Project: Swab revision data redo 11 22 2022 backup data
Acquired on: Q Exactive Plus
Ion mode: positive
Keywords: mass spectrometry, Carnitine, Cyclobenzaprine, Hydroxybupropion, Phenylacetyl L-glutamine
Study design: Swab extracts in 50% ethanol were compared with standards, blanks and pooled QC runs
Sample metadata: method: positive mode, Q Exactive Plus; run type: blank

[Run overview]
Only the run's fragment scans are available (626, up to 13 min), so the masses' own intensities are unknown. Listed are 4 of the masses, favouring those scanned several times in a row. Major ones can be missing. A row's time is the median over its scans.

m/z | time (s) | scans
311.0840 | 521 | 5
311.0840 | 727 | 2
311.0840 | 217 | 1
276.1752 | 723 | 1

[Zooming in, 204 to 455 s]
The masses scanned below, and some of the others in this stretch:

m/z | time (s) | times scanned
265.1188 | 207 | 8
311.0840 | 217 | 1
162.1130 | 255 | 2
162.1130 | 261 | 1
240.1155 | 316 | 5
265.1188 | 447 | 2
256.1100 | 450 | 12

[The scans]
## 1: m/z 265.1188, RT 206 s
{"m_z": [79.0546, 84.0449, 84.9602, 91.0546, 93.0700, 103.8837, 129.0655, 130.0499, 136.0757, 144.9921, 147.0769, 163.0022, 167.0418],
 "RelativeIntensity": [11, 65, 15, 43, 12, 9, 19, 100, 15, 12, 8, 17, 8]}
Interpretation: Level 3: C13H16N2O4 | [M+H]+ | Phenylacetylglutamine or isomer | N=C(O)CCC(N=C(O)Cc1ccccc1)C(=O)O.
Annotated peaks: 84.0449: C4H6NO+ (loss of C9H11NO3) | 91.0546: C7H7+ (loss of C6H10N2O4) | 129.0655: C5H9N2O2+ (loss of C8H8O2) | 130.0499: C5H8NO3+ (loss of C8H9NO) | 136.0757: C8H10NO+ (loss of C5H7NO3) | 147.0769: C5H11N2O3+ (loss of C8H6O)

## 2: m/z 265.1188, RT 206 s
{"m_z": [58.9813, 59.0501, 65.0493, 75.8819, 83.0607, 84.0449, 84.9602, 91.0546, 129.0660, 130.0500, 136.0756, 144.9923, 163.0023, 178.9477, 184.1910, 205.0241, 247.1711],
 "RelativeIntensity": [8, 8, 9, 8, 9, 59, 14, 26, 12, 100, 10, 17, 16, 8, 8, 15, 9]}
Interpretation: [M+H]+ of C13H16N2O4. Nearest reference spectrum Phenylacetylglutamine, N=C(O)CCC(N=C(O)Cc1ccccc1)C(=O)O; the fit is partial, so an isomer is as likely.
Annotated peaks: 83.0607: C4H7N2+ (loss of C9H10O4) | 84.0449: C4H6NO+ (loss of C9H11NO3) | 91.0546: C7H7+ (loss of C6H10N2O4) | 129.0660: C5H9N2O2+ (loss of C8H8O2) | 130.0500: C5H8NO3+ (loss of C8H9NO) | 136.0756: C8H10NO+ (loss of C5H7NO3)

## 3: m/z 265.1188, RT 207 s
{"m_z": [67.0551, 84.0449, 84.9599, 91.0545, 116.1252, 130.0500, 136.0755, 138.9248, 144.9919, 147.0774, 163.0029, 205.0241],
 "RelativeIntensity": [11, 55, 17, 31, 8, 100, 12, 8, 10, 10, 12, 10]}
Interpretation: C13H16N2O4, [M+H]+: Phenylacetylglutamine or an isomer (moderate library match). C(=O)(O)C(CCC(=N)O)N=C(O)Cc1ccccc1.
Annotated peaks: 84.0449: C4H6NO+ (loss of C9H11NO3) | 91.0545: C7H7+ (loss of C6H10N2O4) | 130.0500: C5H8NO3+ (loss of C8H9NO) | 136.0755: C8H10NO+ (loss of C5H7NO3) | 147.0774: C5H11N2O3+ (loss of C8H6O)

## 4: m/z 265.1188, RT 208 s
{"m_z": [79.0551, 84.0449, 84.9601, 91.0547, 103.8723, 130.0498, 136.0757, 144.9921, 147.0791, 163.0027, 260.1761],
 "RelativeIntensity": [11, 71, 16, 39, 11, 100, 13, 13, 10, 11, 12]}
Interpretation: Level 3: C13H16N2O4 | [M+H]+ | Phenylacetylglutamine or isomer | OC(Cc1ccccc1)=NC(CCC(=N)O)C(=O)O.
Annotated peaks: 84.0449: C4H6NO+ (loss of C9H11NO3) | 91.0547: C7H7+ (loss of C6H10N2O4) | 130.0498: C5H8NO3+ (loss of C8H9NO) | 136.0757: C8H10NO+ (loss of C5H7NO3)

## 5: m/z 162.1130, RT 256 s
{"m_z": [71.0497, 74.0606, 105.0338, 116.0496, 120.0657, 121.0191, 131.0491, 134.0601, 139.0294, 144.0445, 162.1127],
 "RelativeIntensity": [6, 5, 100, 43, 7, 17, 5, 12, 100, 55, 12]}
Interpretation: Best ion formula, uncertain: C7H16NO3+. This ion alone may not settle the call.

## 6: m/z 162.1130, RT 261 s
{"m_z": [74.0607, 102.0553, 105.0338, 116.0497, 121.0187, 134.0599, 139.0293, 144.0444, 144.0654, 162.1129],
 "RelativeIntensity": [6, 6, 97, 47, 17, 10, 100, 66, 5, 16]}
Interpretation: Best ion formula, uncertain: C7H16NO3+. This ion alone may not settle the call.

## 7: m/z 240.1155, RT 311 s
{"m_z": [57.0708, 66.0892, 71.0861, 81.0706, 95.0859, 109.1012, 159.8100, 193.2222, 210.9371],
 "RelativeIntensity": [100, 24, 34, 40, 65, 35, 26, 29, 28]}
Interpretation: Best ion formula, uncertain: C13H19ClNO+.
Annotated peaks: 57.0708: C4H9+ (loss of C9H10ClNO) | 71.0861: C5H11+ (loss of C8H8ClNO) | 81.0706: C6H9+ (loss of C7H10ClNO) | 95.0859: C7H11+ (loss of C6H8ClNO) | 109.1012: C8H13+ (loss of C5H6ClNO)

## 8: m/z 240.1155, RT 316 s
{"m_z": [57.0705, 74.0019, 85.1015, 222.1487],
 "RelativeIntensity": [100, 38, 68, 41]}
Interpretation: Likely formula C13H18ClNO ([M+H]+, ion C13H19ClNO+). Likely class: Benzene and substituted derivatives.
Annotated peaks: 57.0705: C4H9+ (loss of C9H10ClNO) | 85.1015: C6H13+ (loss of C7H6ClNO)
Structure candidates for C13H18ClNO [M+H]+, most likely first: Monalide, CCCC(C)(C)C(=O)Nc1ccc(Cl)cc1 26% | N-(3-chlorophenyl)-2,3,3-trimethylbutanamide, CC(C(=O)Nc1cccc(Cl)c1)C(C)(C)C 4% | not listed 70%

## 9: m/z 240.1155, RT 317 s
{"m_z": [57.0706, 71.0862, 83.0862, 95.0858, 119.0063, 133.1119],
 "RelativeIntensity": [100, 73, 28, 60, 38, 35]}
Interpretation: Ion formula C13H19ClNO+; adduct and structure open. This scan alone may not settle the call.
Annotated peaks: 57.0706: C4H9+ (loss of C9H10ClNO) | 71.0862: C5H11+ (loss of C8H8ClNO) | 83.0862: C6H11+ (loss of C7H8ClNO) | 95.0858: C7H11+ (loss of C6H8ClNO)

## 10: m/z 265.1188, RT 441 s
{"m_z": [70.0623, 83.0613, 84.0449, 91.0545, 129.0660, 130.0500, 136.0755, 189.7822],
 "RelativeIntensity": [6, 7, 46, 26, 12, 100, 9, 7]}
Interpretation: Phenylacetylglutamine, C13H16N2O4, [M+H]+, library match (level 2). SMILES N=C(O)CCC(N=C(O)Cc1ccccc1)C(=O)O.
Annotated peaks: 83.0613: C4H7N2+ (loss of C9H10O4) | 84.0449: C4H6NO+ (loss of C9H11NO3) | 91.0545: C7H7+ benzyl/tropylium | 129.0660: C5H9N2O2+ (loss of C8H8O2) | 130.0500: C5H8NO3+ (piece *C(CCC(=N)O)C(=O)O) | 136.0755: C8H10NO+ (piece *N=C(O)Cc1ccccc1)

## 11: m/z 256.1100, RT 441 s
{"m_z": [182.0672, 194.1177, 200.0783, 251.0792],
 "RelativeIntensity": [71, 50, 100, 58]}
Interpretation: Best ion formula, uncertain: C13H19ClNO2+. This scan alone may not settle the call.

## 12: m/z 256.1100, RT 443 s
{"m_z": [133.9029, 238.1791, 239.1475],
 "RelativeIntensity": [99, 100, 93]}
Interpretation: Best ion formula, uncertain: C13H19ClNO2+.

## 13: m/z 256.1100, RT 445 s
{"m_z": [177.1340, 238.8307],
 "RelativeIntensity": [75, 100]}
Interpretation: Best ion formula, uncertain: C13H19ClNO2+. This scan alone may not settle the call.

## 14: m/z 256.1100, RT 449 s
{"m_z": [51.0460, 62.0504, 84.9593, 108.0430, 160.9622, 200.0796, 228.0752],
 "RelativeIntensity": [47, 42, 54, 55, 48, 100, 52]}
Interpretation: Best ion formula, uncertain: C13H19ClNO2+. This scan alone may not settle the call.

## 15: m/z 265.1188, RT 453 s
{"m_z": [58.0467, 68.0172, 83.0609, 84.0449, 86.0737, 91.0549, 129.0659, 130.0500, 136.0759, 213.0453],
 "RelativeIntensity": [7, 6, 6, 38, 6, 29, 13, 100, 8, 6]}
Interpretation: [M+H]+ of Phenylacetylglutamine (C13H16N2O4); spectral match. N=C(O)CCC(N=C(O)Cc1ccccc1)C(=O)O.
Annotated peaks: 83.0609: C4H7N2+ (loss of C9H10O4) | 84.0449: C4H6NO+ (loss of C9H11NO3) | 91.0549: C7H7+ benzyl/tropylium | 129.0659: C5H9N2O2+ (loss of C8H8O2) | 130.0500: C5H8NO3+ (piece *C(CCC(=N)O)C(=O)O) | 136.0759: C8H10NO+ (piece *N=C(O)Cc1ccccc1)

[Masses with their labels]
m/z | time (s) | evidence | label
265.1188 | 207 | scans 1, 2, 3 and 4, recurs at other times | tentatively Phenylacetylglutamine or an isomer, C13H16N2O4 [M+H]+ (perhaps background, or a peak's tail)
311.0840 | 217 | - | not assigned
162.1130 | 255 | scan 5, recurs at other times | tentatively C7H16NO3+ (perhaps background, or a peak's tail)
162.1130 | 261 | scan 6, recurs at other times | tentatively C7H16NO3+ (perhaps background, or a peak's tail)
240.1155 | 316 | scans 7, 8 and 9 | probably C13H18ClNO [M+H]+
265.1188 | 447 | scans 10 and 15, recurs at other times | putatively Phenylacetylglutamine, C13H16N2O4 [M+H]+ (perhaps background, or a peak's tail)
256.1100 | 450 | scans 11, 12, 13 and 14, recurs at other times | tentatively C13H19ClNO2+ (perhaps background, or a peak's tail)